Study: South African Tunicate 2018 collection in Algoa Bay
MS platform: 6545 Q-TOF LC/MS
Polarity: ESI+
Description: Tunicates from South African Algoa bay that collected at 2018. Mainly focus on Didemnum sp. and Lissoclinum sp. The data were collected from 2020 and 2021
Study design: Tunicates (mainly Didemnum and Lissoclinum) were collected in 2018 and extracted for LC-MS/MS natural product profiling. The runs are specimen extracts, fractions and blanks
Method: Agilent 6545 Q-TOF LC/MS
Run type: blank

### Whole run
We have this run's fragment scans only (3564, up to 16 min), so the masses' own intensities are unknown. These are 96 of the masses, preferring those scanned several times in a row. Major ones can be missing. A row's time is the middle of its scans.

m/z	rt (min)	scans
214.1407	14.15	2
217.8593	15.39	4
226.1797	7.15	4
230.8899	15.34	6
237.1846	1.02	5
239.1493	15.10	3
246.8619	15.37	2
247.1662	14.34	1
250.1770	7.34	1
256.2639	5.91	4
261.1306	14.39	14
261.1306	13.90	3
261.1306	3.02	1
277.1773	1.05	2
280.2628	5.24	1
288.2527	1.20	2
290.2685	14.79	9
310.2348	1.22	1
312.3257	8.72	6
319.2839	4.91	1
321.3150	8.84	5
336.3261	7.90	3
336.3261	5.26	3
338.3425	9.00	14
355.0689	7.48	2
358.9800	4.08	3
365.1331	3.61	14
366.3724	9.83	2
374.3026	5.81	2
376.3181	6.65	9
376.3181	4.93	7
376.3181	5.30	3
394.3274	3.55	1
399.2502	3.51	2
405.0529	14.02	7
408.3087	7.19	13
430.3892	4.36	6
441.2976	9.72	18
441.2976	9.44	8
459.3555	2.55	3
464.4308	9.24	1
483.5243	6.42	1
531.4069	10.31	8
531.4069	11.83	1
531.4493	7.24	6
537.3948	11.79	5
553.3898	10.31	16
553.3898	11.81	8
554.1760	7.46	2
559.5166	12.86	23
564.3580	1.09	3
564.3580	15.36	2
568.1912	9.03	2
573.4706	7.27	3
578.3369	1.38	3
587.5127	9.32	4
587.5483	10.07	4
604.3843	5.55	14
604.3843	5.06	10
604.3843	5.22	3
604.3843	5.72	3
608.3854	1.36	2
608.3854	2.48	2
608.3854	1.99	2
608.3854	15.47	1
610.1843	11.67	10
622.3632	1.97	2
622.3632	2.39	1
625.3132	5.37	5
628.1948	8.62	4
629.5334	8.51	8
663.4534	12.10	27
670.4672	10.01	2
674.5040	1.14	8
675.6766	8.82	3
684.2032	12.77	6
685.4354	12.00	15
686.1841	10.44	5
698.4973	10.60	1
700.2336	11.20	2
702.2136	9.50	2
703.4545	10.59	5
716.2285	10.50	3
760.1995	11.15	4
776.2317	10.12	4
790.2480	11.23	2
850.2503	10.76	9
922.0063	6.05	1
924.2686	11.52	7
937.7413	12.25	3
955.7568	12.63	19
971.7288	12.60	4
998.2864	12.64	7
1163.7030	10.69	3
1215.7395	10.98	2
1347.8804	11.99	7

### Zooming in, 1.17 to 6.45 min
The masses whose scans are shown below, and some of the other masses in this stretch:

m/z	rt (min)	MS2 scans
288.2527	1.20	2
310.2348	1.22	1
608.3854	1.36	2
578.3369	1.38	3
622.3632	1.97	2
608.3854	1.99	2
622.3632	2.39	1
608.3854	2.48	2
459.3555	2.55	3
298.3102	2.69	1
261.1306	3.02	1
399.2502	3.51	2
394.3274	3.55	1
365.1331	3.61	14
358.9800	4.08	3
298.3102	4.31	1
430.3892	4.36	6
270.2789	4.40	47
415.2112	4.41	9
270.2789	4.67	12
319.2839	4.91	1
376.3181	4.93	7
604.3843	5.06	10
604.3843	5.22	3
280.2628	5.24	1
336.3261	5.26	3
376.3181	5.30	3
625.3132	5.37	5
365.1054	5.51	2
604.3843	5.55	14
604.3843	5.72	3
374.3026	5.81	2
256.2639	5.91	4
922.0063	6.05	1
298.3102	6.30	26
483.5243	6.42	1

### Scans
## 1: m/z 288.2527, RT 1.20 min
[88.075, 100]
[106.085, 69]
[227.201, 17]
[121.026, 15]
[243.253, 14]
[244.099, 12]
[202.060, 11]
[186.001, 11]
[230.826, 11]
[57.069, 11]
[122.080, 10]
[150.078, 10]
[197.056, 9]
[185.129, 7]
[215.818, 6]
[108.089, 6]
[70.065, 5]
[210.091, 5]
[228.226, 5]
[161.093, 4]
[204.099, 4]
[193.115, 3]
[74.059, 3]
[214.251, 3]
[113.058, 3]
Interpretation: Tentatively Lauryl diethanolamide, CCCCCCCCCCCC(=O)N(CCO)CCO or a related isomer (C16H33NO3, [M+H]+). Likely class: Fatty Acyls.
Peak formulas, by exact mass:
- m/z 57.069 C4H9+
- m/z 70.065 C4H8N+
- m/z 88.075 C4H10NO+
- m/z 106.085 C4H12NO2+
- m/z 227.201 C14H27O2+

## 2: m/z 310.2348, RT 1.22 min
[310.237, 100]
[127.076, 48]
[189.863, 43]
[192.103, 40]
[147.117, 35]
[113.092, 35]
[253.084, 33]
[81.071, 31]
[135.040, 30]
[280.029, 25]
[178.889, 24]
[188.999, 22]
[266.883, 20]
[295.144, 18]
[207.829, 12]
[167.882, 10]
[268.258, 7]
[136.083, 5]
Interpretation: Appears at about the same time as scan 1, and together they fit one molecule, C16H33NO3, as [M+H]+ there and [M+Na]+ here. The ion is then C16H33NNaO3+.

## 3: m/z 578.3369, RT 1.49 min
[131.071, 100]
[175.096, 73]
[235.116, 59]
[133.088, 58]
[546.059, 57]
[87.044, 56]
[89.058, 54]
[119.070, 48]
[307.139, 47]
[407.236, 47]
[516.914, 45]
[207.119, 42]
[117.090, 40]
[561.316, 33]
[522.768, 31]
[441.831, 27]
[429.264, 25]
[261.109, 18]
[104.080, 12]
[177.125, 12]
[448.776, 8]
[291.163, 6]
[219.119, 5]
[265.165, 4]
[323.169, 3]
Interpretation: By mass alone: 131.071 C6H11O3+, 119.070 C5H11O3+, 87.044 C4H7O2+.

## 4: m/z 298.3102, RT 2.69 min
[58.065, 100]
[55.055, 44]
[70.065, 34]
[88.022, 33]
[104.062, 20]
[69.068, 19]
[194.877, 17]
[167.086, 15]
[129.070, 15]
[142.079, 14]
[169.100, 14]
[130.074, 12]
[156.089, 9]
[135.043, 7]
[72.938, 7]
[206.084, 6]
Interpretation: Likely formula C19H39NO ([M+H]+, ion C19H40NO+).
Structure candidates for C19H39NO [M+H]+, most likely first:
- Tridemorph, CCCCCCCCCCCCCN1CC(C)OC(C)C1: 17%
- not listed: 83%
Peak formulas, by exact mass:
- m/z 55.055 C4H7+
- m/z 58.065 C3H8N+
- m/z 70.065 C4H8N+

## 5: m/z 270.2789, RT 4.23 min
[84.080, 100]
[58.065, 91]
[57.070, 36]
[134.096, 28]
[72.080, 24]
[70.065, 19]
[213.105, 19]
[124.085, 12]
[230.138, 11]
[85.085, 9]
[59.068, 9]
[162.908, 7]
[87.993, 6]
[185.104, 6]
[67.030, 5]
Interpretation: Composition C17H36NO+; not identified further.
Peak formulas, by exact mass:
- m/z 57.070 C4H9+
- m/z 58.065 C3H8N+
- m/z 70.065 C4H8N+
- m/z 72.080 C4H10N+
- m/z 84.080 C5H10N+

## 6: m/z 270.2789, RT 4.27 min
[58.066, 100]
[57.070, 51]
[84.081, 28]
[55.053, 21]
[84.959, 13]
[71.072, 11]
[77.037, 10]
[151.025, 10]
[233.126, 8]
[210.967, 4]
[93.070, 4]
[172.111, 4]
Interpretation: Composition C17H36NO+; not identified further.
Peak formulas, by exact mass:
- m/z 55.053 C4H7+
- m/z 57.070 C4H9+
- m/z 58.066 C3H8N+
- m/z 84.081 C5H10N+

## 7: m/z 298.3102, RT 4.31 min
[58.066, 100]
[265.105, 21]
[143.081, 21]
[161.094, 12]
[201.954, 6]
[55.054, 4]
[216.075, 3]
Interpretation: Composition C19H40NO+; not identified further.
Structure candidates for C19H39NO [M+H]+, most likely first:
- Tridemorph, CCCCCCCCCCCCCN1CC(C)OC(C)C1: 26%
- not listed: 74%
Peak formulas, by exact mass:
- m/z 58.066 C3H8N+

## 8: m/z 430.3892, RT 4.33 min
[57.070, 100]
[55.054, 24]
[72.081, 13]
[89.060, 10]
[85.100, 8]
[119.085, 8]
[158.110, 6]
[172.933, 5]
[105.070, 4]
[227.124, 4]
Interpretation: Composition C25H52NO4+; not identified further.
Peak formulas, by exact mass:
- m/z 55.054 C4H7+
- m/z 57.070 C4H9+
- m/z 72.081 C4H10N+
- m/z 85.100 C6H13+
- m/z 105.070 C8H9+
- m/z 119.085 C9H11+

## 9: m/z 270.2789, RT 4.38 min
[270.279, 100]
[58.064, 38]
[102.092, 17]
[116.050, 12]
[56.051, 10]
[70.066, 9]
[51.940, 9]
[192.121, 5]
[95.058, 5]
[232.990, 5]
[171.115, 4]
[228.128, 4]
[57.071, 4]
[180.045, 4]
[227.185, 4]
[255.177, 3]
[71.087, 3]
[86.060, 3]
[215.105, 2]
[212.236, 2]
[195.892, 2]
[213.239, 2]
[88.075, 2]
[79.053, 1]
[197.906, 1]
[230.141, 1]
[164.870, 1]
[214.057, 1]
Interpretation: Composition C17H36NO+; not identified further.
Peak formulas, by exact mass:
- m/z 58.064 C3H8N+
- m/z 70.066 C4H8N+
- m/z 86.060 C4H8NO+
- m/z 88.075 C4H10NO+
- m/z 102.092 C5H12NO+
- m/z 270.279 C17H36NO+ (precursor)

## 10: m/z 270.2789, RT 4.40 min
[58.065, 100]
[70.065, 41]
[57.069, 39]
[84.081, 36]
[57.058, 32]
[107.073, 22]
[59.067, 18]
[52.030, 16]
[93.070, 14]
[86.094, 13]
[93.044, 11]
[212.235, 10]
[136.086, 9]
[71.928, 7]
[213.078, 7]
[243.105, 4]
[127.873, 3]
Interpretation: Composition C17H36NO+; not identified further.
Peak formulas, by exact mass:
- m/z 57.069 C4H9+
- m/z 58.065 C3H8N+
- m/z 70.065 C4H8N+
- m/z 84.081 C5H10N+
- m/z 93.070 C7H9+

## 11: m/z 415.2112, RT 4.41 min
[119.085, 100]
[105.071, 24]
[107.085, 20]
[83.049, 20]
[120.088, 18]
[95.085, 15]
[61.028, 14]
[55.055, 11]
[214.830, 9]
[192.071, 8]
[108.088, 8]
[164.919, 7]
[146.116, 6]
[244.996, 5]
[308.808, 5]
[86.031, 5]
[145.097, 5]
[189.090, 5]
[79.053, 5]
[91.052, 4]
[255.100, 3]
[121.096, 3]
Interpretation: Composition C24H31O6+; not identified further.
Structure candidates for C24H32O7 [M+H-H2O]+, most likely first:
- Gelomulide O, CC(=O)OC1CC(OC(C)=O)C2(C)C(CCC34OC3C3=C(C)C(=O)OC3CC42)C1(C)C: 17%
- not listed: 83%
Peak formulas, by exact mass:
- m/z 55.055 C4H7+
- m/z 61.028 C2H5O2+
- m/z 79.053 C6H7+
- m/z 83.049 C5H7O+
- m/z 95.085 C7H11+
- m/z 105.071 C8H9+
- m/z 107.085 C8H11+
- m/z 119.085 C9H11+
- m/z 189.090 C12H13O2+

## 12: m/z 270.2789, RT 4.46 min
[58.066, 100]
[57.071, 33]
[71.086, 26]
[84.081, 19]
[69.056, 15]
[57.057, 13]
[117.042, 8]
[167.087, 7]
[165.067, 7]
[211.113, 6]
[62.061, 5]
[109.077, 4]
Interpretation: Composition C17H36NO+; not identified further.
Peak formulas, by exact mass:
- m/z 57.071 C4H9+
- m/z 58.066 C3H8N+
- m/z 62.061 C2H8NO+
- m/z 71.086 C5H11+
- m/z 84.081 C5H10N+

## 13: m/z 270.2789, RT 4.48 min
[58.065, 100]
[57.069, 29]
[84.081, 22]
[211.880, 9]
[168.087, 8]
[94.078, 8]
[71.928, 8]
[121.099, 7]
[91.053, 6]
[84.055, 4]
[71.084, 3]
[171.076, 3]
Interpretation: Composition C17H36NO+; not identified further.
Peak formulas, by exact mass:
- m/z 57.069 C4H9+
- m/z 58.065 C3H8N+
- m/z 84.081 C5H10N+

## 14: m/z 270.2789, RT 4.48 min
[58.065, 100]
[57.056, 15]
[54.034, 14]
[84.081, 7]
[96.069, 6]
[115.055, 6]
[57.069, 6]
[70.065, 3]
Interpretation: Composition C17H36NO+; not identified further.
Peak formulas, by exact mass:
- m/z 54.034 C3H4N+
- m/z 57.069 C4H9+
- m/z 58.065 C3H8N+
- m/z 84.081 C5H10N+

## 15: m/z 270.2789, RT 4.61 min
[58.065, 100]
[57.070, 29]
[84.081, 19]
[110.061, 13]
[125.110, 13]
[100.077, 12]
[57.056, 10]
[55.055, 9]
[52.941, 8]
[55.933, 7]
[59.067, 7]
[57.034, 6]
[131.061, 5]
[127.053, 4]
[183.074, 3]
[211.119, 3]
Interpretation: Composition C17H36NO+; not identified further.
Peak formulas, by exact mass:
- m/z 55.055 C4H7+
- m/z 57.034 C3H5O+
- m/z 57.070 C4H9+
- m/z 58.065 C3H8N+
- m/z 84.081 C5H10N+
- m/z 100.077 C5H10NO+

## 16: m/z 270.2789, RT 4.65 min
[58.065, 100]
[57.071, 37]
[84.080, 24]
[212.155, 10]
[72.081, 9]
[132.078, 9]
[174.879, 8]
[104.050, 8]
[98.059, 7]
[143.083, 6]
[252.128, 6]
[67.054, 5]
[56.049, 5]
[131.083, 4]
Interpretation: Composition C17H36NO+; not identified further.
Peak formulas, by exact mass:
- m/z 56.049 C3H6N+
- m/z 57.071 C4H9+
- m/z 58.065 C3H8N+
- m/z 67.054 C5H7+
- m/z 72.081 C4H10N+
- m/z 84.080 C5H10N+

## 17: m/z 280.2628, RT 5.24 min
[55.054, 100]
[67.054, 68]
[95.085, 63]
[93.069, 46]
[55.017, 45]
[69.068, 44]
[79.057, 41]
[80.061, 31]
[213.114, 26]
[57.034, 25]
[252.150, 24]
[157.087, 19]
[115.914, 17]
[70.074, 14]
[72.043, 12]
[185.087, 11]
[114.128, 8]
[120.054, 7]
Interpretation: Composition C18H34NO+; not identified further.
Peak formulas, by exact mass:
- m/z 55.017 C3H3O+
- m/z 55.054 C4H7+
- m/z 57.034 C3H5O+
- m/z 67.054 C5H7+
- m/z 93.069 C7H9+
- m/z 95.085 C7H11+
- m/z 114.128 C7H16N+

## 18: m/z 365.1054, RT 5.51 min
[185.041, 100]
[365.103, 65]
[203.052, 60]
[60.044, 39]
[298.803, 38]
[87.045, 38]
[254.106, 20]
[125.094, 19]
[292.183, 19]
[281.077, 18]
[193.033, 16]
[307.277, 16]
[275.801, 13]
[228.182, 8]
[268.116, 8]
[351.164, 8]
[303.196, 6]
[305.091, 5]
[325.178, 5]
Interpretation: Composition C12H22NaO11+; not identified further.
Peak formulas, by exact mass:
- m/z 87.045 C4H7O2+
- m/z 125.094 C6H14NaO+
- m/z 185.041 C6H10NaO5+
- m/z 193.033 C6H9O7+
- m/z 203.052 C6H12NaO6+
- m/z 365.103 C12H22NaO11+ (precursor)

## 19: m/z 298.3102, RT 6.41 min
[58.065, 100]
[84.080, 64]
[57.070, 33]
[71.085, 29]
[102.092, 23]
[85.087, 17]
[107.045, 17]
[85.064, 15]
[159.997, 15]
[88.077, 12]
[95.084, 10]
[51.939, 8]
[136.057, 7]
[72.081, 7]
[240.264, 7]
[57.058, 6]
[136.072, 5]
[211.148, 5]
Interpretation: Composition C19H40NO+; not identified further. This scan alone may not settle the call.
Structure candidates for C19H40NO [M]+, most likely first:
- dimethyl-(oxiran-2-ylmethyl)-tetradecylazanium, CCCCCCCCCCCCCC[N+](C)(C)CC1CO1: 12%
- not listed: 88%
Peak formulas, by exact mass:
- m/z 57.070 C4H9+
- m/z 58.065 C3H8N+
- m/z 71.085 C5H11+
- m/z 72.081 C4H10N+
- m/z 85.064 C5H9O+
- m/z 102.092 C5H12NO+

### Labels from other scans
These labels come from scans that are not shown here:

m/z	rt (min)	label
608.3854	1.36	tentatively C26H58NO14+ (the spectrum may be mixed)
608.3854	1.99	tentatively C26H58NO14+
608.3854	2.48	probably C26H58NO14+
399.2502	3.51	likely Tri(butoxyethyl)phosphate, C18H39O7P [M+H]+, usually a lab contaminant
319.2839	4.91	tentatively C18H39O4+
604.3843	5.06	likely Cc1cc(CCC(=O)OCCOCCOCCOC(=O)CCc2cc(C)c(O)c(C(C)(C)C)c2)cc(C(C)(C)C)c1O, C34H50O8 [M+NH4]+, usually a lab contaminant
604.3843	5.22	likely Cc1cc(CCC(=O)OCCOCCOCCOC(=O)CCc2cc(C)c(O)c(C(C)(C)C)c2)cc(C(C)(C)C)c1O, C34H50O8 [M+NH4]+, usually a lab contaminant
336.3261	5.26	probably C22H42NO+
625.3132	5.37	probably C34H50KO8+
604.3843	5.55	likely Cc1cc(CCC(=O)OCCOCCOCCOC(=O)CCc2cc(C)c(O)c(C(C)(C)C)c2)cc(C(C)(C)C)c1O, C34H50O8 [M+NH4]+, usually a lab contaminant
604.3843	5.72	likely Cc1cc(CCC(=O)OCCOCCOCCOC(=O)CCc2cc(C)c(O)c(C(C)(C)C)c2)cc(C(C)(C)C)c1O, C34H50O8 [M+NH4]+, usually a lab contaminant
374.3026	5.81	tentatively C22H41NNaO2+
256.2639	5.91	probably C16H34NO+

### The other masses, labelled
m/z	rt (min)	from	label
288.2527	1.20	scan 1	tentatively Lauryl diethanolamide or an isomer, C16H33NO3 [M+H]+, usually a lab contaminant
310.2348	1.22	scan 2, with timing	probably [M+Na]+ of the molecule that gives 288.2527 (tentatively Lauryl diethanolamide or an isomer), usually a lab contaminant
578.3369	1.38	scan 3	unassigned
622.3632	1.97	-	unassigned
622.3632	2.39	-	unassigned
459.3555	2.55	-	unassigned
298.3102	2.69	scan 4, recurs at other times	probably C19H39NO [M+H]+ (perhaps background, or a peak's tail)
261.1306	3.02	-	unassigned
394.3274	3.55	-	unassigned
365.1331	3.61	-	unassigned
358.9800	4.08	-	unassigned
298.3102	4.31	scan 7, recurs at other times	C19H40NO+ (perhaps background, or a peak's tail)
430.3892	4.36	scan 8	C25H52NO4+
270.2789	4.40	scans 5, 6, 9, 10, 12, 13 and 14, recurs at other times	C17H36NO+ (perhaps background, or a peak's tail)
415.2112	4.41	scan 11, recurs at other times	C24H31O6+ (perhaps background, or a peak's tail)
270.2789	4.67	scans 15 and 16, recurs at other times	C17H36NO+ (perhaps background, or a peak's tail)
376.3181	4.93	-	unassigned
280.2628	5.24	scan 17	C18H34NO+
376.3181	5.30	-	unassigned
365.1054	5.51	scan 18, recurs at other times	C12H22NaO11+ (perhaps background, or a peak's tail)
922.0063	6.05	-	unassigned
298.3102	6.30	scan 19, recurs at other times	probably C19H40NO+ (perhaps background, or a peak's tail)
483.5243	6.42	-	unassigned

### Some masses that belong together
- At 1.20 min, 2 masses probably come from one molecule, tentatively Lauryl diethanolamide or an isomer (C16H33NO3), usually a lab contaminant: 288.2527 [M+H]+ and 310.2348 [M+Na]+.